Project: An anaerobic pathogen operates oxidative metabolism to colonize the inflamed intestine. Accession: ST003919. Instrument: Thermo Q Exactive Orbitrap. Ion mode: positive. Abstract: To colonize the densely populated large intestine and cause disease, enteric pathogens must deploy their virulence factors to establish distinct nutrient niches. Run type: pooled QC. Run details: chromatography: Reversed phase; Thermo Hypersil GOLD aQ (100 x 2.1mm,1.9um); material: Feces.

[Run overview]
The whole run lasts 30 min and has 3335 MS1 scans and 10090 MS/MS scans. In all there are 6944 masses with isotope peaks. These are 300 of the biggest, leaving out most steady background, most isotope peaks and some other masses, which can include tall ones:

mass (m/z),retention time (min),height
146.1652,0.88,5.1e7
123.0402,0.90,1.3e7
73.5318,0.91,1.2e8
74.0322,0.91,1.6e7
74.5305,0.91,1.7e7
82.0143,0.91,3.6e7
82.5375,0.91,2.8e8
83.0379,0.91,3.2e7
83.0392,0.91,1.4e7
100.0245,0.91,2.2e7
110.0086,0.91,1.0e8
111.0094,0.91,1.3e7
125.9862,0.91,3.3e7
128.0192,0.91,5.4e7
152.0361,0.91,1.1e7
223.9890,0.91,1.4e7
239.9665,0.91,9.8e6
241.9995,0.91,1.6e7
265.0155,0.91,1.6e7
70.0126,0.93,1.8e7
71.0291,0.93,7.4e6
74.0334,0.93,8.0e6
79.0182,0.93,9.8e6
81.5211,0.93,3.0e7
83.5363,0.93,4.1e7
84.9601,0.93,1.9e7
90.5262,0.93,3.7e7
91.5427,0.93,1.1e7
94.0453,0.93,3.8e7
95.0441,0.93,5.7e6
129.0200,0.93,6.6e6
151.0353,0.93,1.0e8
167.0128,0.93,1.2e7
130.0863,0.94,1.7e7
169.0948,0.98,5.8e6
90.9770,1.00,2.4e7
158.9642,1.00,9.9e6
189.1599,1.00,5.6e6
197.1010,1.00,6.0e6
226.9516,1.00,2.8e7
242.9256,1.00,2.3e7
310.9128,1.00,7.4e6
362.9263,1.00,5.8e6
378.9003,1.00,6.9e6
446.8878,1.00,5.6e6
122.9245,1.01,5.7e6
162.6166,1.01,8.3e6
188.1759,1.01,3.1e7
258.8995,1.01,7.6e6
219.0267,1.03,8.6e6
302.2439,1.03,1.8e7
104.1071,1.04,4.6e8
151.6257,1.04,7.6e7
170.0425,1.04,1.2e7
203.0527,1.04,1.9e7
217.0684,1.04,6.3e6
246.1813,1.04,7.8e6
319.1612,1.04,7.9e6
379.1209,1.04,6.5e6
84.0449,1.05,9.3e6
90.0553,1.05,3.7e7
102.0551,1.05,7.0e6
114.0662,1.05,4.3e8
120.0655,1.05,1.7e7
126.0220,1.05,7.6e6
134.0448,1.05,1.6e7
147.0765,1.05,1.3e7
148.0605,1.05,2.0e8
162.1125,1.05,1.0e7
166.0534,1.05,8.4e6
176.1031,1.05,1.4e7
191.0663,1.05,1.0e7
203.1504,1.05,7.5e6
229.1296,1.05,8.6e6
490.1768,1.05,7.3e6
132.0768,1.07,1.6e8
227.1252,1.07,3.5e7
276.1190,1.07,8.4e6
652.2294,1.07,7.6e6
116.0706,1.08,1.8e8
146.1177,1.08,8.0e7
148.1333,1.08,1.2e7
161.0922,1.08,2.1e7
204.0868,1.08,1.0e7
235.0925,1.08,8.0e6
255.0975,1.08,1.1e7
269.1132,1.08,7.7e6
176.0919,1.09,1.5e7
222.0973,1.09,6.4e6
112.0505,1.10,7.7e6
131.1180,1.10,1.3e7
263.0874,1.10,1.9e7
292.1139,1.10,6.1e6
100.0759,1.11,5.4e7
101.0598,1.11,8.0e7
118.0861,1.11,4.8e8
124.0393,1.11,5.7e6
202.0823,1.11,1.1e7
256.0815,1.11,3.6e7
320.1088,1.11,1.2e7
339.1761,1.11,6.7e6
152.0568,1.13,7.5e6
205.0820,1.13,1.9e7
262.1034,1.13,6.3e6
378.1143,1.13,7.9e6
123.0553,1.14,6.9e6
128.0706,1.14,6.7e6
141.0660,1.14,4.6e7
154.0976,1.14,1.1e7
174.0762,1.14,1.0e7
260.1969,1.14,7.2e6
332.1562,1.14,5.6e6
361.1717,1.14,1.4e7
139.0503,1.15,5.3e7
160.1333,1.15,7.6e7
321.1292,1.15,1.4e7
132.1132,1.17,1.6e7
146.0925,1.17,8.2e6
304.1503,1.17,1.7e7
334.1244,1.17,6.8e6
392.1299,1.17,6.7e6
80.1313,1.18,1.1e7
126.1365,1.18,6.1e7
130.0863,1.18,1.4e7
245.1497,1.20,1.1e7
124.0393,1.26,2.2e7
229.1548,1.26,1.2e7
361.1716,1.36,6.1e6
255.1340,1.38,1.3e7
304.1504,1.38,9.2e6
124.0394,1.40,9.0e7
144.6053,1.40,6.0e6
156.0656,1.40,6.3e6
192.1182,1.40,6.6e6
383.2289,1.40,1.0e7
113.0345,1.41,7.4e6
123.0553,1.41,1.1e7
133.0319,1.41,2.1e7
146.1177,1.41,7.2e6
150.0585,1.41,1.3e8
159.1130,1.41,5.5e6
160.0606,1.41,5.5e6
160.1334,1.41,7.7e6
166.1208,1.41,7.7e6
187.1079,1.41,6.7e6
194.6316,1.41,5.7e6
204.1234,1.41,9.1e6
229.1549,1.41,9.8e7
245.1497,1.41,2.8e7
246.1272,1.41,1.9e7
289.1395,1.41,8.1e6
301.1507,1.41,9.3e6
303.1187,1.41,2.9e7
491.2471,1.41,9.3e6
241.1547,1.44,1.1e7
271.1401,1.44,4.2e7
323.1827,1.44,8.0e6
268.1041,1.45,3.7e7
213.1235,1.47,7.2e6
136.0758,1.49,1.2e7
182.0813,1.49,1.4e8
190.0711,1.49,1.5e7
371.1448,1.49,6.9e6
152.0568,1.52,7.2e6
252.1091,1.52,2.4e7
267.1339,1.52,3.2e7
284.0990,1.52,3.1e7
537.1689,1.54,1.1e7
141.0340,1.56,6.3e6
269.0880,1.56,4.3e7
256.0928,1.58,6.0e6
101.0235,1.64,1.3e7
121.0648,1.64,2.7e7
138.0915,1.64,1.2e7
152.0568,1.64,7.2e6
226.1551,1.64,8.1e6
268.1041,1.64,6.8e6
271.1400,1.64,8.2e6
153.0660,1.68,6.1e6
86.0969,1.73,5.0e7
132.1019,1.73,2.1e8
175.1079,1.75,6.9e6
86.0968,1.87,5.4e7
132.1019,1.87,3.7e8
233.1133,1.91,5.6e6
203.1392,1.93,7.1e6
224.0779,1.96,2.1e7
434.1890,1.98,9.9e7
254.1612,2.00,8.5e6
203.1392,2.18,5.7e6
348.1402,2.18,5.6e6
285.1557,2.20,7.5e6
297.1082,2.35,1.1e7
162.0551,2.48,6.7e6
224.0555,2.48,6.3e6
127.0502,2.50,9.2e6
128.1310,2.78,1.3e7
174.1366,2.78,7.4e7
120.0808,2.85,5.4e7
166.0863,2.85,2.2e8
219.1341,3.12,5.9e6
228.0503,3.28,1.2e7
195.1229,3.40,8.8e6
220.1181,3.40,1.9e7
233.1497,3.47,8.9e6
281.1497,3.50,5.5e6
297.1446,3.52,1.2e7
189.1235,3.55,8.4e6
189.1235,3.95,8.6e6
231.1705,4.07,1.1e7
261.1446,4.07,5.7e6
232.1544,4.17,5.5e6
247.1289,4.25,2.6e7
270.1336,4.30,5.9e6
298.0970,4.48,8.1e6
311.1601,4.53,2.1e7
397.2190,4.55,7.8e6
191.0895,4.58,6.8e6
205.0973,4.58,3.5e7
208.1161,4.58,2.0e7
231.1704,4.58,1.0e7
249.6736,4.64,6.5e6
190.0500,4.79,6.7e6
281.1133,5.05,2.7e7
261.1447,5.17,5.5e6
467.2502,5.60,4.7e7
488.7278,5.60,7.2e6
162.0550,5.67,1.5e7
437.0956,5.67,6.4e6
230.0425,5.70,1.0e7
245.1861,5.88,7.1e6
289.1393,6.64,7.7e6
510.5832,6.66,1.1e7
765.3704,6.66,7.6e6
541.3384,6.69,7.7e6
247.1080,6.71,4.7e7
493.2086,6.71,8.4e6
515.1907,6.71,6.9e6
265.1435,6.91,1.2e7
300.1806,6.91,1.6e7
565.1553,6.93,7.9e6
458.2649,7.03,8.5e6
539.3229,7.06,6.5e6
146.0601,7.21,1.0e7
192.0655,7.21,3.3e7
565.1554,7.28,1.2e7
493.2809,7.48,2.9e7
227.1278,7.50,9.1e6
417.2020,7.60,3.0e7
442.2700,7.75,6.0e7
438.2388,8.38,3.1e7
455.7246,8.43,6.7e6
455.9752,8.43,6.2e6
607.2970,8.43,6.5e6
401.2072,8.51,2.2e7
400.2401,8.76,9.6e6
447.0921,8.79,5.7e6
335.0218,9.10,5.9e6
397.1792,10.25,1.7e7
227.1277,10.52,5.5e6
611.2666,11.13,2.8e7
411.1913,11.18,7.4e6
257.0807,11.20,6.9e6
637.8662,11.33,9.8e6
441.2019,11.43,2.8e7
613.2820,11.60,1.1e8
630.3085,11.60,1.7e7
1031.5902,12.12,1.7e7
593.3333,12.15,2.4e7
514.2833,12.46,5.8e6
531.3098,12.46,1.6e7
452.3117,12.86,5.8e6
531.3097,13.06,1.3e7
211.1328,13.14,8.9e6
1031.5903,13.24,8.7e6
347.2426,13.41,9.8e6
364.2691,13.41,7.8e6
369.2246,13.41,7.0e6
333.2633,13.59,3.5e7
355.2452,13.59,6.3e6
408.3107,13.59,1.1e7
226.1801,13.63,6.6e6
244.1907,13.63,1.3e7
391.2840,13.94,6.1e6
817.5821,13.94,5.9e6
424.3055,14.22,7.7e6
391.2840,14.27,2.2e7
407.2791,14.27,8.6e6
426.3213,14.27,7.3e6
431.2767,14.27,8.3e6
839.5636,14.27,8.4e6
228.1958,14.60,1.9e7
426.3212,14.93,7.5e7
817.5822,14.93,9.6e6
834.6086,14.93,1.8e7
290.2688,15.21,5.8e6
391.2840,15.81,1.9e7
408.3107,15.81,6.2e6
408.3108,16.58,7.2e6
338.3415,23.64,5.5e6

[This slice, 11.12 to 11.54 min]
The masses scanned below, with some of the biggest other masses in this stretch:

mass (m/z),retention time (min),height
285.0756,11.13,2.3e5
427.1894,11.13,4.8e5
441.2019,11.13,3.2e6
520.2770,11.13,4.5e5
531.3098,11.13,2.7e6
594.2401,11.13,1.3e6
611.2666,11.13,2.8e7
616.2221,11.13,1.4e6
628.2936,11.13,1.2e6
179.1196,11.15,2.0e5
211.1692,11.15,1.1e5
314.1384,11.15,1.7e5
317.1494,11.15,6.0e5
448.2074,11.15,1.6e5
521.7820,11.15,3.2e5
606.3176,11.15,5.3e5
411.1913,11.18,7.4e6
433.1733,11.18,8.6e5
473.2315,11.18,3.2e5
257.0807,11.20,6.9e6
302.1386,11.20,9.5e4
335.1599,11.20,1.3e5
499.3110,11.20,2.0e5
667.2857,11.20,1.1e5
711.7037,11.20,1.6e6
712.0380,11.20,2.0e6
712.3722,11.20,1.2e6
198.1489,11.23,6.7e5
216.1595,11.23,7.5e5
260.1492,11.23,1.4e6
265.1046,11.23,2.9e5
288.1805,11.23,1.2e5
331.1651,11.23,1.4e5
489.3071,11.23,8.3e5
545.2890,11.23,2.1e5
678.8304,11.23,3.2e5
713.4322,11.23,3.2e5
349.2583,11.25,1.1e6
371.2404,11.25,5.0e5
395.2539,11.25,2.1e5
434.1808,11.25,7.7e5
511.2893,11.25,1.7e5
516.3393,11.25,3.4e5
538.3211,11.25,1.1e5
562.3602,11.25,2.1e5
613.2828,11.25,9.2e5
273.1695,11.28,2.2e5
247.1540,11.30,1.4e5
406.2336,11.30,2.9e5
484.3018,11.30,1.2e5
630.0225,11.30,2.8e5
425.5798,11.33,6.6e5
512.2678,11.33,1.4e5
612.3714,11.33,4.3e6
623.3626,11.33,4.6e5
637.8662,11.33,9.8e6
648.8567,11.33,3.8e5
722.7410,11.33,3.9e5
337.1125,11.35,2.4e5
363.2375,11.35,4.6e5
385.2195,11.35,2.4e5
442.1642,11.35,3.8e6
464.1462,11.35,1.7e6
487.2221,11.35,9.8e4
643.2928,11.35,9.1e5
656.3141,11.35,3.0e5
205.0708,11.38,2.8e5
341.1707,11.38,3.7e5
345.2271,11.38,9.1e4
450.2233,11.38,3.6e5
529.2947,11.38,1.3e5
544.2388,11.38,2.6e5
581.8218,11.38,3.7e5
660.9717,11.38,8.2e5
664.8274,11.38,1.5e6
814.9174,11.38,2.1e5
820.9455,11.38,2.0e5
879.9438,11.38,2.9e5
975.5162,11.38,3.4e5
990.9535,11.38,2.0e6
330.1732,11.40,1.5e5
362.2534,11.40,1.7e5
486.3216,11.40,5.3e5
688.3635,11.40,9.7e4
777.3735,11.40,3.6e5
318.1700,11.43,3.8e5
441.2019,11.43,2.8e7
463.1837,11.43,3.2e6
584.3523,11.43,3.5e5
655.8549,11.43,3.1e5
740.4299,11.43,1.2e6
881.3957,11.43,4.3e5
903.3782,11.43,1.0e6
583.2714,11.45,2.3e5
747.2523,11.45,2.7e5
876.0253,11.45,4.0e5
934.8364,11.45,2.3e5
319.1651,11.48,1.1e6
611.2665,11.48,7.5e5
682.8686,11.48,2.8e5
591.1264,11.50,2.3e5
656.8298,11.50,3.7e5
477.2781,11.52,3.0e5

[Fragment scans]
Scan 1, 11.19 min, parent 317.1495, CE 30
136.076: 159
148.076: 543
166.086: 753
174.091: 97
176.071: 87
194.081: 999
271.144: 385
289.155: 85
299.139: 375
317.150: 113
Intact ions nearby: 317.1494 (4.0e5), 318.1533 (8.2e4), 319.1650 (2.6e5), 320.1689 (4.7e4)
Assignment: Fragments: 194.081 C10H12NO3+, 166.086 C9H12NO2+, 148.076 C9H10NO+. Composition C17H21N2O4+; not identified further. Estimated probability 0.99.

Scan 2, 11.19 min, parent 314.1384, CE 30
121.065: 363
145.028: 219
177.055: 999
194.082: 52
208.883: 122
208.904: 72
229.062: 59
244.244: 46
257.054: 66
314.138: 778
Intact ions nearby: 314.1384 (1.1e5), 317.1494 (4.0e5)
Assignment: Composition C18H20NO4+; not identified further. Estimated probability 1.00. Likely class: Phenols.

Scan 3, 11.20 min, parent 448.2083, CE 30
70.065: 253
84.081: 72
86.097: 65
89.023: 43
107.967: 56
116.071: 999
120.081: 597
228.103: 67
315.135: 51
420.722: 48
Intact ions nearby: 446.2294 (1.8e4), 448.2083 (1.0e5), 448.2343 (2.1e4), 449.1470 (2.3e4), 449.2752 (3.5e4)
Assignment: Fragment formulas: 120.081 C8H10N+, 116.071 C5H10NO2+. C22H30N3O7+; most likely C22H29N3O7 as [M+H]+. No structure assigned. Estimated probability 0.89. Likely class: Carboxylic acids and derivatives.

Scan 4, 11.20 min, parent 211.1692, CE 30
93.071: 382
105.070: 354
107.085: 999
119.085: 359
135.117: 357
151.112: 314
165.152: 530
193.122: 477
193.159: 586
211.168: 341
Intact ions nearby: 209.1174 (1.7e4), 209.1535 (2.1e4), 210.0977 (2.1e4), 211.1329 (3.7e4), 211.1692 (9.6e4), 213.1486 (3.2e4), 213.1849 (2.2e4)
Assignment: Fragments: 193.159 C13H21O+, 107.085 C8H11+. Composition C13H23O2+; not identified further. Estimated probability 0.96.
Chance of each structure for C13H22O2 [M+H]+: Octahydro-2,5,5,8a-tetramethyl-7H-1-benzopyran-7-one, CC1CCC2C(C)(C)CC(=O)CC2(C)O1: 22%; CC1CCC2COC(=O)CCC2(C)C1C: 15%; CC(O)CC1OCC2=C1C(C)(C)CCC2: 6%; other: 57%

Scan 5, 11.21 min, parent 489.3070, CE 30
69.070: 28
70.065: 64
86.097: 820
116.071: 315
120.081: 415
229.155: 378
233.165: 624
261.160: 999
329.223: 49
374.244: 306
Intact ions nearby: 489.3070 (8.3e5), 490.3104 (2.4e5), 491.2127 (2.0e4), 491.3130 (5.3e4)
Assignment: Fragments: 261.160 C15H21N2O2+, 233.165 C14H21N2O+, 86.097 C5H12N+. C26H41N4O5+; most likely C26H40N4O5 as [M+H]+. No structure assigned. Estimated probability 0.99. Likely class: Polypeptides.
Chance of each structure for C26H40N4O5 [M+H]+: CCC(C)C(N)C(=O)NC(Cc1ccccc1)C(=O)NC(C(=O)N1CCCC1C(=O)O)C(C)CC (in silico): 9%; CCC(C)C(N)C(=O)NC(Cc1ccccc1)C(=O)NC(CC(C)C)C(=O)N1CCCC1C(=O)O (in silico): 3%; CCC(C)C(NC(=O)C(Cc1ccccc1)NC(=O)C(N)CC(C)C)C(=O)N1CCCC1C(=O)O (in silico): 3%; other: 85%

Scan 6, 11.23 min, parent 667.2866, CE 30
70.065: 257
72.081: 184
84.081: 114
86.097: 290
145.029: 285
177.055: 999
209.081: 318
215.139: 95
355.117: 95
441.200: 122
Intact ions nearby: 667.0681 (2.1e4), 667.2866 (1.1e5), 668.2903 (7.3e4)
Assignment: By mass alone: 86.097 C5H12N+, 84.081 C5H10N+, 72.081 C4H10N+, 70.065 C4H8N+. Candidate ion formulas, none certain: C35H43N2O11+ 0.43. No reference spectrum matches.

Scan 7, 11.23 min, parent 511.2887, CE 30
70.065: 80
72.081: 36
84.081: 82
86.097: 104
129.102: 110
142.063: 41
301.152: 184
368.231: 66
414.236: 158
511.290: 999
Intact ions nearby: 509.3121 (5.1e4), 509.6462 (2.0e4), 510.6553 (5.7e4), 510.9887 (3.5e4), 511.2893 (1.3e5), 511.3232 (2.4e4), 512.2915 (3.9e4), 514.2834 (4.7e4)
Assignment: Elutes with scan 5, and the two masses fit one molecule, C26H40N4O5, as [M+H]+ there and [M+Na]+ here. The ion is then C26H40N4NaO5+.

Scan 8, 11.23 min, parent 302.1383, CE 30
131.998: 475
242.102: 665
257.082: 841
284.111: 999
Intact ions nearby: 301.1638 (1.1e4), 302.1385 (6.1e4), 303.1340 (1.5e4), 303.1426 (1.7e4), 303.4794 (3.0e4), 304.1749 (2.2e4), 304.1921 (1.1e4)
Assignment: Precursor loses C2H7N to 257.082. Composition C17H20NO4+; not identified further. This scan alone may not settle the call. Some main peaks are unassigned, so the spectrum may be mixed.

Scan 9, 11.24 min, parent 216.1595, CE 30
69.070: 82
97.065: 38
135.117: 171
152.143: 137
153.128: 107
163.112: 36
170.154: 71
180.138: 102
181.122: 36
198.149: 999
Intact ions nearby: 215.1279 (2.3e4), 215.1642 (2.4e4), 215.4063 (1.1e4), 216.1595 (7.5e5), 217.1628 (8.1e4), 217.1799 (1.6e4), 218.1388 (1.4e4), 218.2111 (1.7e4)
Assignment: Fragment formulas: 198.149 C11H20NO2+, 135.117 C10H15+. C11H22NO3+; most likely C11H21NO3 as [M+H]+. No structure assigned. Estimated probability 1.00.
Chance of each structure for C11H21NO3 [M+H]+: 11-amino-11-oxoundecanoic acid, NC(=O)CCCCCCCCCC(=O)O (in silico): 19%; 11-amino-2-oxoundecanoic acid, NCCCCCCCCCC(=O)C(=O)O: 3%; other: 78%

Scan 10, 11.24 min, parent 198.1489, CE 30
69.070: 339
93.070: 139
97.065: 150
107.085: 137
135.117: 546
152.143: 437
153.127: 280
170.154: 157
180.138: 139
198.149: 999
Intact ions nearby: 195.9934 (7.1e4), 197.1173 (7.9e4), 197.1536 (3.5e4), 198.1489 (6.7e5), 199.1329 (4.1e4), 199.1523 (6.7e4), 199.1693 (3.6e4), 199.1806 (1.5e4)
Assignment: Comes out with scan 9, and the two masses fit one molecule, C11H21NO3, as [M+H]+ there and [M+H-H2O]+ here. The ion is then C11H20NO2+.

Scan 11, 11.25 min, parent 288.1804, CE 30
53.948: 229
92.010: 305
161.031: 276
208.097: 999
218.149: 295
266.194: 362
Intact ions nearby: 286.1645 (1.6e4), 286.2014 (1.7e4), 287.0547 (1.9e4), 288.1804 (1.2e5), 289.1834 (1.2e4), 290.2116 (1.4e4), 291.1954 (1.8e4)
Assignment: Composition C14H26NO5+; not identified further. This ion alone may not settle the call. Estimated probability 0.96.

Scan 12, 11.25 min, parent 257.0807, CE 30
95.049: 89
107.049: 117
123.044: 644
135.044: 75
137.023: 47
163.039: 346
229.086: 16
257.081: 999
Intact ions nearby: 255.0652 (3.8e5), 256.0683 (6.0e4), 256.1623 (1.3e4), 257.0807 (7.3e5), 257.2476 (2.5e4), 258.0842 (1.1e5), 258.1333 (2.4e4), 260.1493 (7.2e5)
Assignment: Dihydrodaidzein, C15H12O4, [M+H]+, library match (level 2). SMILES O=C1c2ccc(O)cc2OCC1c1ccc(O)cc1. Class: Phenylpropanoids and polyketides / Isoflavonoids.

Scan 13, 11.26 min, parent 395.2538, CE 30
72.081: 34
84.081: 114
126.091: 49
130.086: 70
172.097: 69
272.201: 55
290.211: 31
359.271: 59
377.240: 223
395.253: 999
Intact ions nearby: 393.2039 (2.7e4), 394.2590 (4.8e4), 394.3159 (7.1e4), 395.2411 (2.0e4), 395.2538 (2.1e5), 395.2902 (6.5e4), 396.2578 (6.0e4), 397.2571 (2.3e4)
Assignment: By mass alone: 172.097 C8H14NO3+, 130.086 C6H12NO2+, 84.081 C5H10N+, 72.081 C4H10N+. No formula scored well. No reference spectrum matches.

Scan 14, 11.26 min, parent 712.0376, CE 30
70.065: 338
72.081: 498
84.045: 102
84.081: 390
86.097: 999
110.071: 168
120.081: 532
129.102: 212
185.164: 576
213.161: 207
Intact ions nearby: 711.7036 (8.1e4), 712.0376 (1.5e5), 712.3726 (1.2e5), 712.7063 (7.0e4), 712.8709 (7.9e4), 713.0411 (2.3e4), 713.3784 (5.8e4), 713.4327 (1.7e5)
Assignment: Candidate ion formulas, none certain: C17H24N5O22P2+ 0.56. If right, neutral C17H23N5O22P2, [M+H]+. Assuming C17H24N5O22P2+: assigned ions: 120.081 C8H10N+, 86.097 C5H12N+, 72.081 C4H10N+. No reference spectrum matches. The spectrum may be mixed.

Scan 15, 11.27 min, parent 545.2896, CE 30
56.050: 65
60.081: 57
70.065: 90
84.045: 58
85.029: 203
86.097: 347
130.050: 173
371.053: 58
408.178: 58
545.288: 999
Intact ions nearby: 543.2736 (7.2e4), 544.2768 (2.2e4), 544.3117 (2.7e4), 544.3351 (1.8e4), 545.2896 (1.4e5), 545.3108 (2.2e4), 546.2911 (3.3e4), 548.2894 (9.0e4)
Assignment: By mass alone: 130.050 C5H8NO3+, 86.097 C5H12N+, 85.029 C4H5O2+, 70.065 C4H8N+, 56.050 C3H6N+. No formula scored well. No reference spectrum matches.

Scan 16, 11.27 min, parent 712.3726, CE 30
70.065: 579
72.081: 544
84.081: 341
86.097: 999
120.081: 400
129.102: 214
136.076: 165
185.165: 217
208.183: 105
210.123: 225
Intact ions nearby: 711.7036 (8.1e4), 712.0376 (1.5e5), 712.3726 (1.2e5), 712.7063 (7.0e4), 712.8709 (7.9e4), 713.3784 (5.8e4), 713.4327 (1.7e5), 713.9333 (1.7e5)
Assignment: By mass alone: 120.081 C8H10N+, 86.097 C5H12N+, 84.081 C5H10N+, 72.081 C4H10N+, 70.065 C4H8N+. Candidate ion formulas, none certain: C28H54N7O14+ 0.14. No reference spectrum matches. The spectrum may be mixed.

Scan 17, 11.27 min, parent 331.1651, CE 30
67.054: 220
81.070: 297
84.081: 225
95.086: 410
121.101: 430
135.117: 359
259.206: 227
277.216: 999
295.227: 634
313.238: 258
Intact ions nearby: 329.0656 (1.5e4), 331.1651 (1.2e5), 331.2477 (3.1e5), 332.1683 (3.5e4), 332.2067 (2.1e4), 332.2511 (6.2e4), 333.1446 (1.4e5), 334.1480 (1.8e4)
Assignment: Best ion formula, uncertain: C18H23N2O4+. This ion alone may not settle the call. Estimated probability 0.79. The spectrum may be mixed.

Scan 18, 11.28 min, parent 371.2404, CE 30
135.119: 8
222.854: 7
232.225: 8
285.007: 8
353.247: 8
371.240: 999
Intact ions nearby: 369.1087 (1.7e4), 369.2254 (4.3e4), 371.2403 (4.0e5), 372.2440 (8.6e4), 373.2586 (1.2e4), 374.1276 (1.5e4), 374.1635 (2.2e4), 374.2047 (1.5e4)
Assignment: Composition C18H36NaO6+; not identified further. This ion alone may not settle the call.

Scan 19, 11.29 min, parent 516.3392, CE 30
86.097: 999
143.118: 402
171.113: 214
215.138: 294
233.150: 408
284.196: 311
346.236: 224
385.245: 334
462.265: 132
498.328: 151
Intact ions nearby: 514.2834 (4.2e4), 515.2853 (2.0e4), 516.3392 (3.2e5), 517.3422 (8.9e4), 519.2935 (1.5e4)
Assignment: C24H46N5O7+; most likely C24H45N5O7 as [M+H]+. No structure assigned. Estimated probability 0.96. Likely class: Carboxylic acids and derivatives.

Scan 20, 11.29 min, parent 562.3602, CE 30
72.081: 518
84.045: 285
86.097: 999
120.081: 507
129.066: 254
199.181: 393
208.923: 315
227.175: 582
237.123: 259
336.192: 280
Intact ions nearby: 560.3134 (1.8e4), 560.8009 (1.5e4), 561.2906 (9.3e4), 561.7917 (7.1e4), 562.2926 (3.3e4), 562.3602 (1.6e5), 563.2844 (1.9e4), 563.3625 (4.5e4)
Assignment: Peaks explained: 227.175 C12H23N2O2+, 86.097 C5H12N+, 72.081 C4H10N+. [M+H]+ of C29H47N5O6; a weak lead is CCC(C)C(NC(=O)C(CC(C)C)NC(=O)CNC(=O)C(N)CC(C)C)C(=O)NC(Cc1ccccc1)C(=O)O or something close to it. Estimated probability 0.52.

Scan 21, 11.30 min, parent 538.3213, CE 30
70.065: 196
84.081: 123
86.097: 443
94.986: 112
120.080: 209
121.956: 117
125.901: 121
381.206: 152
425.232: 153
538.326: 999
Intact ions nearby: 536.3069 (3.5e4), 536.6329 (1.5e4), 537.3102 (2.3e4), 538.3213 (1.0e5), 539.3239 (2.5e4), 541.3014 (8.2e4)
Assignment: Appears at about the same time as scan 19, and the two masses fit one molecule, C24H45N5O7, as [M+H]+ there and [M+Na]+ here. From this scan alone: By mass alone: 86.097 C5H12N+, 84.081 C5H10N+, 70.065 C4H8N+. No formula scored well. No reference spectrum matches.

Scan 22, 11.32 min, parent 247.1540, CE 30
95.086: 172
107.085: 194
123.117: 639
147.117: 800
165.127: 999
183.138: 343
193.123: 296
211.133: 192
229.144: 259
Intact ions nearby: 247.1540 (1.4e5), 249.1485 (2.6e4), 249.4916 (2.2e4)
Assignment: Precursor loses H2O to 229.144, 2 H2O to 211.133, 3 H2O to 193.123, CH2O2 + H2O to 183.138. Fragment formulas: 165.127 C11H17O+, 147.117 C11H15+. C12H23O5+; most likely C12H22O5 as [M+H]+. No structure assigned. Estimated probability 0.95.
Chance of each structure for C12H22O5 [M+H]+: 3-hydroxydodecanedioic acid, O=C(O)CCCCCCCCC(O)CC(=O)O: 10%; 5-hydroxydodecanedioic acid, O=C(O)CCCCCCC(O)CCCC(=O)O: 4%; 2-hydroxydodecanedioic acid, O=C(O)CCCCCCCCCC(O)C(=O)O: 4%; other: 82%

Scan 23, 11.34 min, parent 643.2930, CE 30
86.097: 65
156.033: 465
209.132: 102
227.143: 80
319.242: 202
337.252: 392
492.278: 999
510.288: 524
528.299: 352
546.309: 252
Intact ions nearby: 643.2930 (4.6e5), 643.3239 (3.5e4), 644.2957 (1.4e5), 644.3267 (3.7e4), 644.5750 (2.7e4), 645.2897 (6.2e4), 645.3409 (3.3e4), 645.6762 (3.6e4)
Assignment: By mass alone: 86.097 C5H12N+. Candidate ion formulas, none certain: C25H48N4O13P+ 0.32. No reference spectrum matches.

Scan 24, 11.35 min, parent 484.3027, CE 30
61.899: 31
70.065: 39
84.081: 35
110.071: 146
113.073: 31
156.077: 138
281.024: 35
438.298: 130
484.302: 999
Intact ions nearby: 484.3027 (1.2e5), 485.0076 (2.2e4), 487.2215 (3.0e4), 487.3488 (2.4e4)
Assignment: Precursor loses CH2O2 to 438.298. C24H42N3O7+; most likely C24H41N3O7 as [M+H]+. No structure assigned. Estimated probability 0.79. Likely class: Carboxylic acids and derivatives.
Chance of each structure for C24H41N3O7 [M+H]+: CC(CCCCCCCCCC(=O)NC(Cc1cnc[nH]1)C(=O)O)OC1OC(C)C(O)CC1O (in silico): 11%; other: 89%

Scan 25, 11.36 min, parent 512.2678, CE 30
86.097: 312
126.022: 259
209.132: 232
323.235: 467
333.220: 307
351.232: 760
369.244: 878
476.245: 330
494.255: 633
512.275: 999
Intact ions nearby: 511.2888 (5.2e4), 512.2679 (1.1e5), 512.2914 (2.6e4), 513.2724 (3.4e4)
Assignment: By mass alone: 86.097 C5H12N+. No formula scored well. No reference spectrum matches.

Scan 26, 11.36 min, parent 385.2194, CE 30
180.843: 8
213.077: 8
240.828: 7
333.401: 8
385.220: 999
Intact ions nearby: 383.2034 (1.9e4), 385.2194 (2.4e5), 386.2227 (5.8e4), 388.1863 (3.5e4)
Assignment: Composition C18H34NaO7+; not identified further. This ion alone may not settle the call.

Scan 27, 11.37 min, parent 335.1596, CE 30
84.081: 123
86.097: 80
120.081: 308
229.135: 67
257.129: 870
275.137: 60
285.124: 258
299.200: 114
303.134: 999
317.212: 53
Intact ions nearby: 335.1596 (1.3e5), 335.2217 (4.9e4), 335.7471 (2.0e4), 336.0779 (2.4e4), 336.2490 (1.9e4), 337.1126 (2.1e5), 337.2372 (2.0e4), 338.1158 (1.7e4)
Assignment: Precursor loses CH4O to 303.134. Assigned product ions: 303.134 C16H19N2O4+, 257.129 C15H17N2O2+, 120.081 C8H10N+. Best ion formula, uncertain: C17H23N2O5+. Estimated probability 0.66.

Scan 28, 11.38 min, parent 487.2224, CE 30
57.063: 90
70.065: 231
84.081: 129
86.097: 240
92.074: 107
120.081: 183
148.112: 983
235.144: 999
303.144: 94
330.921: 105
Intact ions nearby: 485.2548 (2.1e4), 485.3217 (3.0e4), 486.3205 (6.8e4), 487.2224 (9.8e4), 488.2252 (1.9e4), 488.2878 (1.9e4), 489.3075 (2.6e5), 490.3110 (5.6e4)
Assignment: By mass alone: 148.112 C10H14N+, 120.081 C8H10N+, 86.097 C5H12N+, 84.081 C5H10N+, 70.065 C4H8N+. Candidate ion formulas, none certain: C27H33F2N2O2S+ 0.49. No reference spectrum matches.

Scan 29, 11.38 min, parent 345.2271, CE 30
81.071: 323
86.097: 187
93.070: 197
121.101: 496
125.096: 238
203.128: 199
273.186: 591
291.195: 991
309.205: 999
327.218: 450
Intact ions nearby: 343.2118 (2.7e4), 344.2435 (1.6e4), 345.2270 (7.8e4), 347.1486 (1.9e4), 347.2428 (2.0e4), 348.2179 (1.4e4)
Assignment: Precursor loses H2O to 327.218, 2 H2O to 309.205, 3 H2O to 291.195. By mass alone: 125.096 C8H13O+, 121.101 C9H13+, 93.070 C7H9+. No formula scored well. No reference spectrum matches.

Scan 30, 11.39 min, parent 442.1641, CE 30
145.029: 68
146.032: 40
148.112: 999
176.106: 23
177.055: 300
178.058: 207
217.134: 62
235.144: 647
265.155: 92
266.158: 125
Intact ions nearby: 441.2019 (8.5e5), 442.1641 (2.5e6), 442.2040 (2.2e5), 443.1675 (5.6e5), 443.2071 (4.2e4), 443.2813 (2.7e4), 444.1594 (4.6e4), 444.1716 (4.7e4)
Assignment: Candidate ion formulas, none certain: C19H28N3O7S+ 0.73. If right, neutral C19H27N3O7S, [M+H]+. Assuming C19H28N3O7S+: assigned ions: 235.144 C13H19N2O2+, 148.112 C10H14N+. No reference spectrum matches.

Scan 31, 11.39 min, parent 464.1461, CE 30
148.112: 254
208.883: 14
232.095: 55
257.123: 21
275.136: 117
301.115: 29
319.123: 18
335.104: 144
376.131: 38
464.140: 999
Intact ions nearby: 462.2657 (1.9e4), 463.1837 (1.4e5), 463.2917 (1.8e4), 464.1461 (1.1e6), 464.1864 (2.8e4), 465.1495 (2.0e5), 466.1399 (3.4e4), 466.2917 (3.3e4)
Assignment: Precursor loses C5H7NO3 to 335.104. By mass alone: 148.112 C10H14N+. No formula scored well. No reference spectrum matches.

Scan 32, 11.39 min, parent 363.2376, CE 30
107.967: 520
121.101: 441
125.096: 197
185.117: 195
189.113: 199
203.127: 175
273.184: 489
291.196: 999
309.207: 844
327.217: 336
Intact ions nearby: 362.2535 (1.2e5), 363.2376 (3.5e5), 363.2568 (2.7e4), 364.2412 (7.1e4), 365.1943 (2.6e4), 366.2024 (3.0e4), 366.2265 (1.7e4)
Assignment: Precursor loses 2 H2O to 327.217, 3 H2O to 309.207. By mass alone: 125.096 C8H13O+, 121.101 C9H13+. No formula scored well. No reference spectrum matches.

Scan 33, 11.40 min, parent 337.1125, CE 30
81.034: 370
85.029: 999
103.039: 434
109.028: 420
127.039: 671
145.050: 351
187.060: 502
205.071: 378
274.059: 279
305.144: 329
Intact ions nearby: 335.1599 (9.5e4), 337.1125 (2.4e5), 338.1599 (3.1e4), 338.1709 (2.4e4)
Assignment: Precursor loses C5H8O4 to 205.071. Assigned product ions: 187.060 C8H11O5+, 127.039 C6H7O3+, 85.029 C4H5O2+. Best ion formula, uncertain: C13H21O10+. Estimated probability 0.61.

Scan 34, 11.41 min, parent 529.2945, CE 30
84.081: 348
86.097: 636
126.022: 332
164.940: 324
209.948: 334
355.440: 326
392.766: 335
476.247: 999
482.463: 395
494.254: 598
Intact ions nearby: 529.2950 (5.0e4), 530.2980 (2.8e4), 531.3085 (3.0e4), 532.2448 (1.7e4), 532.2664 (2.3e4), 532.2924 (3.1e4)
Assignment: Best ion formula, uncertain: C26H45N2O7S+. This ion alone may not settle the call.

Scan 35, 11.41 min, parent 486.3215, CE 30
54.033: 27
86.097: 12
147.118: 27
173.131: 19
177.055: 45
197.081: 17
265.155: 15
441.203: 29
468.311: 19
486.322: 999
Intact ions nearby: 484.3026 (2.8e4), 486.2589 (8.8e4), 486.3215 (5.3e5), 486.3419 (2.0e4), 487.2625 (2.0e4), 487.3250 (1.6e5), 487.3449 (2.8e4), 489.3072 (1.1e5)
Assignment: Precursor loses H2O to 468.311. Best ion formula, uncertain: C29H44NO5+. This scan alone may not settle the call. Estimated probability 0.76.

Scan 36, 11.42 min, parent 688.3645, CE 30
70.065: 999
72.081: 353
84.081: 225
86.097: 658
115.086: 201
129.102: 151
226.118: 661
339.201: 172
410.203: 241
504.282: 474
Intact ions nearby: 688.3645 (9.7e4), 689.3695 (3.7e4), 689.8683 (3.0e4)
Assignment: By mass alone: 115.086 C5H11N2O+, 86.097 C5H12N+, 84.081 C5H10N+, 72.081 C4H10N+, 70.065 C4H8N+. No formula scored well. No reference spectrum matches.

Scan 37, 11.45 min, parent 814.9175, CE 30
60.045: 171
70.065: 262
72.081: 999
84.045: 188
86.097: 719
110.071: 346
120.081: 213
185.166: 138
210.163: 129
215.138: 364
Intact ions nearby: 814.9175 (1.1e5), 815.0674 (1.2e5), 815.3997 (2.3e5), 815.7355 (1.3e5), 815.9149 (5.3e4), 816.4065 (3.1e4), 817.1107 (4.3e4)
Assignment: By mass alone: 120.081 C8H10N+, 110.071 C5H8N3+, 86.097 C5H12N+, 72.081 C4H10N+, 70.065 C4H8N+. No formula scored well. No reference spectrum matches. The spectrum may be mixed.

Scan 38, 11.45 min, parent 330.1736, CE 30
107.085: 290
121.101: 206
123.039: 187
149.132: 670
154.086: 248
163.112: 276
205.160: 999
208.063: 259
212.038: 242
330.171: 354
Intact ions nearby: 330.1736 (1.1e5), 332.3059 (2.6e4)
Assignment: Fragments: 205.160 C14H21O+, 163.112 C11H15O+, 149.132 C11H17+, 107.085 C8H11+. Best ion formula, uncertain: C16H28NO4S+. Estimated probability 0.83.

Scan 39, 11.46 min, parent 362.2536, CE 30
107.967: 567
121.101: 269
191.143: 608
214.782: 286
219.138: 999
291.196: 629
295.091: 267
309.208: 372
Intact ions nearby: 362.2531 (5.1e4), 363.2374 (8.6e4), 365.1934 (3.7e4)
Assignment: Composition C18H36NO6+; not identified further. This scan alone may not settle the call. Some main peaks are unassigned, so the spectrum may be mixed.

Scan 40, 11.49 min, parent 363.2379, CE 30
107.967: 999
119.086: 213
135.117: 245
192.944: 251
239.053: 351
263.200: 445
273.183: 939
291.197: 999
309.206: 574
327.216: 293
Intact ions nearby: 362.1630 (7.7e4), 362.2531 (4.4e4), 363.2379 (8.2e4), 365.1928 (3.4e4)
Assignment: Precursor loses 2 H2O to 327.216, 3 H2O to 309.206. Composition C18H35O7+; not identified further. This scan alone may not settle the call.

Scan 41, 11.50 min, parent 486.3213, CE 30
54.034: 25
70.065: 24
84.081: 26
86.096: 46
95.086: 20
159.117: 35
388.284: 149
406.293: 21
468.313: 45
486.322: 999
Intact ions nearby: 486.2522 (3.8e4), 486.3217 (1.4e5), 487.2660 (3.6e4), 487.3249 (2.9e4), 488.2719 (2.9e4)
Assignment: Best ion formula, uncertain: C29H44NO5+. Estimated probability 0.78.

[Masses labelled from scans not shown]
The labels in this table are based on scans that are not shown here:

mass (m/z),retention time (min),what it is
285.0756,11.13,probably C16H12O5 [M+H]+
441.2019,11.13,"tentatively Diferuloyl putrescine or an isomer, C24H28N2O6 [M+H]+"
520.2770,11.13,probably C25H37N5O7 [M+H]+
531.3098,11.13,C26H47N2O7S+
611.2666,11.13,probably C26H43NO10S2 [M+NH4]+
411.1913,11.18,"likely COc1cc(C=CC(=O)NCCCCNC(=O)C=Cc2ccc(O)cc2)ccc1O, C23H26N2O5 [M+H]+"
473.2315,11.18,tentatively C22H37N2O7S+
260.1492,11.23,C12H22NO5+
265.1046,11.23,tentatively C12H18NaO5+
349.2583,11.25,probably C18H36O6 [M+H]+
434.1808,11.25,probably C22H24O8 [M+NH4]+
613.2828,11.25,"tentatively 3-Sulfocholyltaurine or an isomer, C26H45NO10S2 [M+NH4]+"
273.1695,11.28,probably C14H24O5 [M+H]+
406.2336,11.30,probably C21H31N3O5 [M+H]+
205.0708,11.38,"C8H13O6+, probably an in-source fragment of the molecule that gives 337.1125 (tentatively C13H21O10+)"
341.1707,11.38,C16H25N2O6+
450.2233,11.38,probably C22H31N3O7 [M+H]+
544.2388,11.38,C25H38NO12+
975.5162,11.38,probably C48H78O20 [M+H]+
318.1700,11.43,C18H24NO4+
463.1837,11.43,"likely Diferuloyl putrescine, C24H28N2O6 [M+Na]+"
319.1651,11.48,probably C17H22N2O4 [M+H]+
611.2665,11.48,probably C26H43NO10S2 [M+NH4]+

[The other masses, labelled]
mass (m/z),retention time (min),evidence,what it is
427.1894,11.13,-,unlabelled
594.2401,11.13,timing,probably [M+H]+ of the molecule that gives 611.2666 (C26H43NO10S2)
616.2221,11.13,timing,probably [M+Na]+ of the molecule that gives 611.2666 (C26H43NO10S2)
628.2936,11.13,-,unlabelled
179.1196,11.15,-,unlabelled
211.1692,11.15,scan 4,C13H23O2+
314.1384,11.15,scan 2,C18H20NO4+
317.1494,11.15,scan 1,C17H21N2O4+
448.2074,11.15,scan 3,probably C22H29N3O7 [M+H]+
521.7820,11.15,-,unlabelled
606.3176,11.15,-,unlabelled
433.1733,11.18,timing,probably [M+Na]+ of the molecule that gives 411.1913 (C23H26N2O5)
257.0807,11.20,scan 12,"putatively Dihydrodaidzein, C15H12O4 [M+H]+"
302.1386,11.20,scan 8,probably C17H20NO4+ (the spectrum may be mixed)
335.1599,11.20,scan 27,tentatively C17H23N2O5+
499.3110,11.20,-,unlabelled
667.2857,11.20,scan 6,unlabelled
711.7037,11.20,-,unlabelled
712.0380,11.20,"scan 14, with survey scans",probably an isotope peak of 711.7037
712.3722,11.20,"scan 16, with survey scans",probably an isotope peak of 711.7037
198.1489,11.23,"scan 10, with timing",probably [M+H-H2O]+ of the molecule that gives 216.1595 (C11H21NO3)
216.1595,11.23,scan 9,probably C11H21NO3 [M+H]+
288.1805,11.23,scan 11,probably C14H26NO5+
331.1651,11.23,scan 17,tentatively C18H23N2O4+ (the spectrum may be mixed)
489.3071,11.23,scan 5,probably C26H40N4O5 [M+H]+
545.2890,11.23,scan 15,unlabelled
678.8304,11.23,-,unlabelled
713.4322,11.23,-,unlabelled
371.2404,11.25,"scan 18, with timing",probably [M+Na]+ of the molecule that gives 349.2583 (C18H36O6)
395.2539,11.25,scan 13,unlabelled
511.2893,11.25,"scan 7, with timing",probably [M+Na]+ of the molecule that gives 489.3071 (C26H40N4O5)
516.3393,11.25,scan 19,probably C24H45N5O7 [M+H]+
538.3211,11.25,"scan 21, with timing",probably [M+Na]+ of the molecule that gives 516.3393 (C24H45N5O7)
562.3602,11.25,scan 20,"tentatively CCC(C)C(NC(=O)C(CC(C)C)NC(=O)CNC(=O)C(N)CC(C)C)C(=O)NC(Cc1ccccc1)C(=O)O or an isomer, C29H47N5O6 [M+H]+"
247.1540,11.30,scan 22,probably C12H22O5 [M+H]+
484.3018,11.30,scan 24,probably C24H41N3O7 [M+H]+
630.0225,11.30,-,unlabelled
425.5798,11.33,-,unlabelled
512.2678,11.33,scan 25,unlabelled
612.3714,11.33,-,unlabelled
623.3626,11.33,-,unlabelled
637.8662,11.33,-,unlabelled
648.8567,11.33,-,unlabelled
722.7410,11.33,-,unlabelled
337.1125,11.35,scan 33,tentatively C13H21O10+
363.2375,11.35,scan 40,probably C18H35O7+
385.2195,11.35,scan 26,probably C18H34NaO7+
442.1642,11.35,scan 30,unlabelled
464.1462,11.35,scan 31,unlabelled
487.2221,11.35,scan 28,unlabelled
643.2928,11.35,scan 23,unlabelled
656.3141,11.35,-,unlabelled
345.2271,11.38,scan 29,unlabelled
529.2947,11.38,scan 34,tentatively C26H45N2O7S+
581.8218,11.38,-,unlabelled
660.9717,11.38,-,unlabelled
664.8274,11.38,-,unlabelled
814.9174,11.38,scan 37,unlabelled
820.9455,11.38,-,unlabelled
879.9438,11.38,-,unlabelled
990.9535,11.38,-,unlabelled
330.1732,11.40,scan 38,tentatively C16H28NO4S+
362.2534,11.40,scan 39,probably C18H36NO6+ (the spectrum may be mixed)
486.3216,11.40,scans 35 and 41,tentatively C29H44NO5+
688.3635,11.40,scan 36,unlabelled
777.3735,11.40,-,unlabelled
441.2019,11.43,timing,probably [M+H]+ of the molecule that gives 463.1837 (likely Diferuloyl putrescine)
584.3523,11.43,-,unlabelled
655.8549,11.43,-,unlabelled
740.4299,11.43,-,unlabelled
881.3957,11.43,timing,probably [2M+H]+ of the molecule that gives 463.1837 (likely Diferuloyl putrescine)
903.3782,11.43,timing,probably [2M+Na]+ of the molecule that gives 463.1837 (likely Diferuloyl putrescine)
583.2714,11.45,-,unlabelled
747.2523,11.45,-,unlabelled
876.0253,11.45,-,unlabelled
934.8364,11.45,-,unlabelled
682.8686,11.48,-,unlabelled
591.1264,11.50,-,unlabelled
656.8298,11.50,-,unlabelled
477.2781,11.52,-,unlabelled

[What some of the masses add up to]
- At 11.13 min, 3 masses probably come from one molecule, C26H43NO10S2: 611.2666 [M+NH4]+, 594.2401 [M+H]+ and 616.2221 [M+Na]+.
- At 11.18 min, 2 masses probably come from one molecule, likely COc1cc(C=CC(=O)NCCCCNC(=O)C=Cc2ccc(O)cc2)ccc1O (C23H26N2O5): 411.1913 [M+H]+ and 433.1733 [M+Na]+.
- At 11.23 min, 2 masses probably come from one molecule, C26H40N4O5: 489.3071 [M+H]+ and 511.2893 [M+Na]+.
- At 11.23 min, 2 masses probably come from one molecule, C11H21NO3: 216.1595 [M+H]+ and 198.1489 [M+H-H2O]+.
- At 11.25 min, 2 masses probably come from one molecule, C24H45N5O7: 516.3393 [M+H]+ and 538.3211 [M+Na]+.
- At 11.25 min, 2 masses probably come from one molecule, C18H36O6: 349.2583 [M+H]+ and 371.2404 [M+Na]+.
- At 11.43 min, 4 masses probably come from one molecule, likely Diferuloyl putrescine (C24H28N2O6): 463.1837 [M+Na]+, 441.2019 [M+H]+, 881.3957 [2M+H]+ and 903.3782 [2M+Na]+.